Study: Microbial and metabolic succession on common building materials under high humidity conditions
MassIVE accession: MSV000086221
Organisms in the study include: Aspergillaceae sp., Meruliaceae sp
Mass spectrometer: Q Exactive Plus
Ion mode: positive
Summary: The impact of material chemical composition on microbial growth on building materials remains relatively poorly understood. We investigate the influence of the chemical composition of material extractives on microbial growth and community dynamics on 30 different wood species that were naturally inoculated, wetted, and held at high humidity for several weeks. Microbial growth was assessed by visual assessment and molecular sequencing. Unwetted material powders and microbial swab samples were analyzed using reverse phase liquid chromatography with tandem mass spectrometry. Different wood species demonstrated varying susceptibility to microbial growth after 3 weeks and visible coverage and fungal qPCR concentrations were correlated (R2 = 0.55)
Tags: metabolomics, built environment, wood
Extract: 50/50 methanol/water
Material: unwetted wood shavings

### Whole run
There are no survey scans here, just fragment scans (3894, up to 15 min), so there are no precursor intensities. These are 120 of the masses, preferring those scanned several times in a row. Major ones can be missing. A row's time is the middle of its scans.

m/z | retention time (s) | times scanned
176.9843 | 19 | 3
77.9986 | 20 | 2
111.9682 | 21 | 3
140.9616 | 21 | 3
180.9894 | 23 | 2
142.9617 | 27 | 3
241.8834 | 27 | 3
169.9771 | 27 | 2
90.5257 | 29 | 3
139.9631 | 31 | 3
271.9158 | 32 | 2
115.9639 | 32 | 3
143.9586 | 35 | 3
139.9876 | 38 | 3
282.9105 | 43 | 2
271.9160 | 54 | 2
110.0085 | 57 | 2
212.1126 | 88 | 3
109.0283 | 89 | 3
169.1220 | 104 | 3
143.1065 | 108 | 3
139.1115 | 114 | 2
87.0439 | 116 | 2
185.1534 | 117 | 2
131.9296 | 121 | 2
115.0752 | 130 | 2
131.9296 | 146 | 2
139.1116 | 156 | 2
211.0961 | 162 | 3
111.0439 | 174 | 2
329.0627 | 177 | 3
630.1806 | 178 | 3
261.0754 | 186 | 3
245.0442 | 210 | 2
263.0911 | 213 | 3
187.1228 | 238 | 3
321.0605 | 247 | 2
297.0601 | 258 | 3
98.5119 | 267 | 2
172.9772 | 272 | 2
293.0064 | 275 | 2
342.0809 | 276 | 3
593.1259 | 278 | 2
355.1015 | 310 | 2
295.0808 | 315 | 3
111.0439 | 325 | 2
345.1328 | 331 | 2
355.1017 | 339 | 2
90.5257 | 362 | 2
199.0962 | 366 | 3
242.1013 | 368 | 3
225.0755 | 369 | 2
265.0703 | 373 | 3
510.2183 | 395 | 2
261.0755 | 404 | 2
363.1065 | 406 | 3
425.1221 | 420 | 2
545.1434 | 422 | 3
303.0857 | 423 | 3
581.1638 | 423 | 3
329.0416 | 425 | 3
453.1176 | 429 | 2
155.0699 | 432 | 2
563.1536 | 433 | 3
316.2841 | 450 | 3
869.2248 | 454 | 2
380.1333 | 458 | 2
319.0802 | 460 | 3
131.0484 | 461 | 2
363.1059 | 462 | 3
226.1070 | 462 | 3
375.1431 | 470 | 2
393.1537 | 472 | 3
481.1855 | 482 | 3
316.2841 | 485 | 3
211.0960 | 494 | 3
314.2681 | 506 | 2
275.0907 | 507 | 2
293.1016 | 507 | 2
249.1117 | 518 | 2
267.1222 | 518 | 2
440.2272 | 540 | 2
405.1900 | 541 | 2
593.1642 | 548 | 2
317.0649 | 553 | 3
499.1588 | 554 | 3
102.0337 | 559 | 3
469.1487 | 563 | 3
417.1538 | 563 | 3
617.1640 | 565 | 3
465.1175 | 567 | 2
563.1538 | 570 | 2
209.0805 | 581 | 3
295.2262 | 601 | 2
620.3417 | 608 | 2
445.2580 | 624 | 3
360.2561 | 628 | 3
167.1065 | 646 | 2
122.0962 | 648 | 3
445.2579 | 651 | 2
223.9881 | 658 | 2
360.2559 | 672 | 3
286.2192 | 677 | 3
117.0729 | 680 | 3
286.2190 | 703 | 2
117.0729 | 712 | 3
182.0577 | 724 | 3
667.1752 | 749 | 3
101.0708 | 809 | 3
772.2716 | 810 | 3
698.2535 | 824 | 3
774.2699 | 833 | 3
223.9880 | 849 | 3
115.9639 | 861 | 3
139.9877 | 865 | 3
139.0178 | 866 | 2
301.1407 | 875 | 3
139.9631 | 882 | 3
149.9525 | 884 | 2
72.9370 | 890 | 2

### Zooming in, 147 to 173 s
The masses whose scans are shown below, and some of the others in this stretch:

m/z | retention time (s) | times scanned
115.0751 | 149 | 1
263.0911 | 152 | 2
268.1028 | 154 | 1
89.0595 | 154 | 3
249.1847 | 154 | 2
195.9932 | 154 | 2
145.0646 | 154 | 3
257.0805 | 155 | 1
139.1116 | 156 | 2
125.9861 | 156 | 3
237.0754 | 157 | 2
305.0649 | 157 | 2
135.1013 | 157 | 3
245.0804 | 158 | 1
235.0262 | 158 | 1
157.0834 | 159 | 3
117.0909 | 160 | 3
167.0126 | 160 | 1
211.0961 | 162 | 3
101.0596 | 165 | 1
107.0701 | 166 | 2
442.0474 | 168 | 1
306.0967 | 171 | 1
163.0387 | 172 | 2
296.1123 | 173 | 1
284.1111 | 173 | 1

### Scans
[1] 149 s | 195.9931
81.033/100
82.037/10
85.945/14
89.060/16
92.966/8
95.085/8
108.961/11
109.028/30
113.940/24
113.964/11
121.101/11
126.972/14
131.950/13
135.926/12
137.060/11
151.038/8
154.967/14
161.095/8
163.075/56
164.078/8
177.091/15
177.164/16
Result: No confident formula. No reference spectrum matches.

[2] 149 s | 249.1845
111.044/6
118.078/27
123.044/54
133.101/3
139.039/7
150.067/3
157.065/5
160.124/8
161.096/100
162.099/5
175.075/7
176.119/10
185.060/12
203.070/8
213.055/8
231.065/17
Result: Likely formula C16H24O2 ([M+H]+, ion C16H25O2+).

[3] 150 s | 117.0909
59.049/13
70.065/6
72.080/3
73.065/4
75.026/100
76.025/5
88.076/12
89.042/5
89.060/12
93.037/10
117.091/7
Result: Neutral losses: C2H4 to 89.060. Ion formula C6H13O2+; adduct and structure open. This ion alone may not settle the call. Some main peaks are unassigned, so the spectrum may be mixed.

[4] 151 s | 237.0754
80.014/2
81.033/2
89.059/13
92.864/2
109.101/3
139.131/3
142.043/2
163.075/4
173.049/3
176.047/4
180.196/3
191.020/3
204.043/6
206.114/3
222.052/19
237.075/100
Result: Neutral losses: C2H2O3 to 163.075. Tentative composition C12H13O5+.
Ranked candidates for C12H12O5 [M+H]+: 0.14 Stellatin, COc1cc2oc(C)cc(=O)c2c(O)c1OC | 0.09 4-hydroxy-7,8-dimethoxy-5-methylchromen-2-one, COc1cc(C)c2c(O)cc(=O)oc2c1OC | 0.09 6,7,8-trimethoxychromen-2-one, COc1cc2ccc(=O)oc2c(OC)c1OC | 0.06 7-hydroxy-5,6-dimethoxy-4-methylchromen-2-one, COc1c(O)cc2oc(=O)cc(C)c2c1OC | 0.62 none of these

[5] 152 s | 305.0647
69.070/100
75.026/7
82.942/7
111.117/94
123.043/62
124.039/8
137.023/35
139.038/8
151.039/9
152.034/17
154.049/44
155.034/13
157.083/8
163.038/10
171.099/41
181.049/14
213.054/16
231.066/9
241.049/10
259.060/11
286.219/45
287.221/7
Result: Neutral losses: CH2O2 to 259.060. Likely formula C15H12O7 ([M+H]+, ion C15H13O7+).

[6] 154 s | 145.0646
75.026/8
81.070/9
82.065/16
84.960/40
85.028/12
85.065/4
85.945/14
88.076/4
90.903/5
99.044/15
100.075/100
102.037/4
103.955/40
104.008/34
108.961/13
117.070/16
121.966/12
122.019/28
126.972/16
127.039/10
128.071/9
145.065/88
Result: Neutral losses: CO to 117.070. Tentative composition C10H9O+. This ion alone may not settle the call. Some main peaks are unassigned, so the spectrum may be mixed.

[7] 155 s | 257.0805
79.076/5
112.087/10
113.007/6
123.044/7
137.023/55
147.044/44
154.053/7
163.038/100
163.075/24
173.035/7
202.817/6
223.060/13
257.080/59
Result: Likely formula C15H12O4 ([M+H]+, ion C15H13O4+).
Ranked candidates for C15H12O4 [M+H]+: 0.17 Liquiritigenin, O=C1CC(c2ccc(O)cc2)Oc2cc(O)ccc21 | 0.14 isoliquiritigenin, O=C(C=Cc1ccc(O)cc1)c1ccc(O)cc1O | 0.10 1-(3,5-dihydroxyphenyl)-3-(4-hydroxyphenyl)prop-2-en-1-one, O=C(C=Cc1ccc(O)cc1)c1cc(O)cc(O)c1 | 0.07 1-(3,4-dihydroxyphenyl)-3-(4-hydroxyphenyl)prop-2-en-1-one, O=C(C=Cc1ccc(O)cc1)c1ccc(O)c(O)c1 | 0.04 1-(2,5-dihydroxyphenyl)-3-(3-hydroxyphenyl)prop-2-en-1-one, O=C(C=Cc1cccc(O)c1)c1cc(O)ccc1O | 0.48 none of these

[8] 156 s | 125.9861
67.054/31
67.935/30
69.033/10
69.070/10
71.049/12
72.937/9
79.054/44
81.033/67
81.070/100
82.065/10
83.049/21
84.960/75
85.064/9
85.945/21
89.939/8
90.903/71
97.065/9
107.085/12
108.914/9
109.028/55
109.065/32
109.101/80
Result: No confident formula. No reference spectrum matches.

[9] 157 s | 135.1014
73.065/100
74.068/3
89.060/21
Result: Neutral losses: C2H6O to 89.060. [M+H]+ of C6H14O3; a weak lead is 2-(2-Ethoxyethoxy)ethanol, CCOCCOCCO or something close to it.
Ranked candidates for C6H14O3 [M+H]+: 0.48 2-(2-Ethoxyethoxy)ethanol, CCOCCOCCO | 0.52 none of these

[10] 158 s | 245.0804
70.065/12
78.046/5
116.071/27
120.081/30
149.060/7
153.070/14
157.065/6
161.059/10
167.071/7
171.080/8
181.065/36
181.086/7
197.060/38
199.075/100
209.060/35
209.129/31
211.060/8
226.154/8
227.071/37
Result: Neutral losses: H2O to 227.071, 2 H2O to 209.060, CH2O2 to 199.075, CH2O2 + H2O to 181.065. Low-mass fragments fit 167.071 C9H11O3+, 153.070 C12H9+, 116.071 C5H10NO2+, 70.065 C4H8N+. No confident formula. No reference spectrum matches.

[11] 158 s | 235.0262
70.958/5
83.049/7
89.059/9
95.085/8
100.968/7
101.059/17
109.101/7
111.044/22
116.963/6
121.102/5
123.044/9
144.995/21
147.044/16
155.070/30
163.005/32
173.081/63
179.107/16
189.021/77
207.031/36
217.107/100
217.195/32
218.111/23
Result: Neutral losses: CO to 207.031, CH2O2 to 189.021, SO3 to 155.070. Low-mass fragments fit 155.070 C8H11O3+, 123.044 C7H7O2+, 111.044 C6H7O2+, 101.059 C5H9O2+, 89.059 C4H9O2+. No confident formula. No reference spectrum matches.

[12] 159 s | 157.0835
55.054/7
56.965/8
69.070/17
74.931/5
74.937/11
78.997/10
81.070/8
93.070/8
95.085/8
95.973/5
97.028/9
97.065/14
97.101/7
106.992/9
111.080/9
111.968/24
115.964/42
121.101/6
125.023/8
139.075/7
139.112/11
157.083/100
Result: Tentative composition C6H14NaO3+. A better scan would help confirm this.

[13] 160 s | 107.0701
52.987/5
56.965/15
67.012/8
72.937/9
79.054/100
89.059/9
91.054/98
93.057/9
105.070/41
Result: Ion formula C4H11O3+; adduct and structure open. A better scan would help confirm this. Some main peaks are unassigned, so the spectrum may be mixed.

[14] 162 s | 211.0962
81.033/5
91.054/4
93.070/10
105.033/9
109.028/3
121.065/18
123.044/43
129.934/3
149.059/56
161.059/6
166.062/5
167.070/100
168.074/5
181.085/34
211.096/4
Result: Ion formula C11H15O4+; adduct and structure open.

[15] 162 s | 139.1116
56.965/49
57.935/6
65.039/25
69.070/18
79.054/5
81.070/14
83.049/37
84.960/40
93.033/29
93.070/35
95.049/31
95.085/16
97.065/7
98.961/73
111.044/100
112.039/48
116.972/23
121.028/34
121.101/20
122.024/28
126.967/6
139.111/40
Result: Neutral losses: H2O to 121.101, C2H6O to 93.070, C4H8 to 83.049. Ion formula C9H15O+; adduct and structure open. Some main peaks are unassigned, so the spectrum may be mixed.

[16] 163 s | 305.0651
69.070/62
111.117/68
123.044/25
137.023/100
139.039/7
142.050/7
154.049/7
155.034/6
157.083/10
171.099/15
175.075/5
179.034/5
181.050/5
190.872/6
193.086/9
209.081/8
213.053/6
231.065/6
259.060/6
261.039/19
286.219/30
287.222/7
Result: Likely formula C15H12O7 ([M+H]+, ion C15H13O7+).

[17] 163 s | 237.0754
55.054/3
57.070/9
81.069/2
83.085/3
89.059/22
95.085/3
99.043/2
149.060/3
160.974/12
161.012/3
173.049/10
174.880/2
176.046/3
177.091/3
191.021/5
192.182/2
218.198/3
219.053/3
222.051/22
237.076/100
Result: Likely formula C12H12O5 ([M+H]+, ion C12H13O5+).

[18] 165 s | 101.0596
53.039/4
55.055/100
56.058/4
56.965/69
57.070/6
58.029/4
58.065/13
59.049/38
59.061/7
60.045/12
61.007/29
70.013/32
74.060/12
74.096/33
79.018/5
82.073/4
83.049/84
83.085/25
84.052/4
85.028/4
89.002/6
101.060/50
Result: Neutral losses: H2O to 83.049, C2H2O to 59.049, CH2O2 to 55.055. Ion formula C5H9O2+; adduct and structure open. May be an in-source fragment.

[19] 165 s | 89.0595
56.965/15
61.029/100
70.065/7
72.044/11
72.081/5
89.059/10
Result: Neutral losses: C2H4 to 61.029. [M+H]+ of C4H8O2; a weak lead is Ethyl acetate, CCOC(C)=O or something close to it.
Ranked candidates for C4H8O2 [M+H]+: 0.42 Ethyl acetate, CCOC(C)=O | 0.58 none of these

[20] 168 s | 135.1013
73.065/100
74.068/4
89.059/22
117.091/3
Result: Neutral losses: C2H6O to 89.059. [M+H]+ of C6H14O3, probably 2-(2-Ethoxyethoxy)ethanol, CCOCCOCCO.
Ranked candidates for C6H14O3 [M+H]+: 0.80 2-(2-Ethoxyethoxy)ethanol, CCOCCOCCO | 0.20 none of these

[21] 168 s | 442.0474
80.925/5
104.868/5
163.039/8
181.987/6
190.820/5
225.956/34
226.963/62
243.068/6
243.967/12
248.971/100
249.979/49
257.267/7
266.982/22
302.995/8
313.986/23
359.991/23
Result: Reads as inorganic or metal-containing ion.

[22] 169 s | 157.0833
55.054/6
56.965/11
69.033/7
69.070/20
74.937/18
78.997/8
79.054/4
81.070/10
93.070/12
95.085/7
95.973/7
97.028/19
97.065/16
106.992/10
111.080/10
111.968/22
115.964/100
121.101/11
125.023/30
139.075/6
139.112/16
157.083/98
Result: Tentative composition C6H14NaO3+. A better scan would help confirm this. Some main peaks are unassigned, so the spectrum may be mixed.

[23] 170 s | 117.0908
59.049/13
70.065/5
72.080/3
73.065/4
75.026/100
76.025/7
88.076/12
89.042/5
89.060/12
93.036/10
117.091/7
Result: Neutral losses: C2H4 to 89.060. Ion formula C6H13O2+; adduct and structure open. May be an in-source fragment. Some main peaks are unassigned, so the spectrum may be mixed.

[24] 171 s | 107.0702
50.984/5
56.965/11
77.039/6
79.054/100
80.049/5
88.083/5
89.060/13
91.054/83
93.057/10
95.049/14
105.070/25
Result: Neutral losses: H2O to 89.060. Ion formula C4H11O3+; adduct and structure open. Some main peaks are unassigned, so the spectrum may be mixed.

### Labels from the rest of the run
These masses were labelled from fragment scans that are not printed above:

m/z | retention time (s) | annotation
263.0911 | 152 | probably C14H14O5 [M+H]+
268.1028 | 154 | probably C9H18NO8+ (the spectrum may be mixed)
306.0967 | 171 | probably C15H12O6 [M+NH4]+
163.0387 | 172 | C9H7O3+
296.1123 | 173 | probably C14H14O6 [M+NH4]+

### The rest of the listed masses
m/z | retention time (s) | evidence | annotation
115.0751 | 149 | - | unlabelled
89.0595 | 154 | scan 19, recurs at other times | tentatively Ethyl acetate or an isomer, C4H8O2 [M+H]+, usually a lab contaminant (perhaps background, or a peak's tail)
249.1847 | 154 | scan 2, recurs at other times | probably C16H24O2 [M+H]+ (perhaps background, or a peak's tail)
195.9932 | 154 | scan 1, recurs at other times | unlabelled (perhaps background, or a peak's tail)
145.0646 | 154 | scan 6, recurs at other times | tentatively C10H9O+ (the spectrum may be mixed) (perhaps background, or a peak's tail)
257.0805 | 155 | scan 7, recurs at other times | probably C15H12O4 [M+H]+ (perhaps background, or a peak's tail)
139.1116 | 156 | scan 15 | probably C9H15O+ (the spectrum may be mixed)
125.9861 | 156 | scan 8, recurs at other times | unlabelled (perhaps background, or a peak's tail)
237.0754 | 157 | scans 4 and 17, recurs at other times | probably C12H12O5 [M+H]+ (perhaps background, or a peak's tail)
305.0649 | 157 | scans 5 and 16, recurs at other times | probably C15H12O7 [M+H]+ (perhaps background, or a peak's tail)
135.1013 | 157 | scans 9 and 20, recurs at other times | likely 2-(2-Ethoxyethoxy)ethanol, C6H14O3 [M+H]+, usually a lab contaminant (perhaps background, or a peak's tail)
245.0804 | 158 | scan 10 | unlabelled
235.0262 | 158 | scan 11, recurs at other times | unlabelled (perhaps background, or a peak's tail)
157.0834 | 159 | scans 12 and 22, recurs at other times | tentatively C6H14NaO3+ (perhaps background, or a peak's tail)
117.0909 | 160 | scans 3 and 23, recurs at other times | probably C6H13O2+ (the spectrum may be mixed) (perhaps background, or a peak's tail)
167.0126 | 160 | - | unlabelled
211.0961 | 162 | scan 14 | C11H15O4+
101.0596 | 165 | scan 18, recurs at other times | probably C5H9O2+ (perhaps background, or a peak's tail)
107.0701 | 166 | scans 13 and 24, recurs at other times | probably C4H11O3+ (the spectrum may be mixed) (perhaps background, or a peak's tail)
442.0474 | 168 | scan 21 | probably an inorganic or metal-containing ion
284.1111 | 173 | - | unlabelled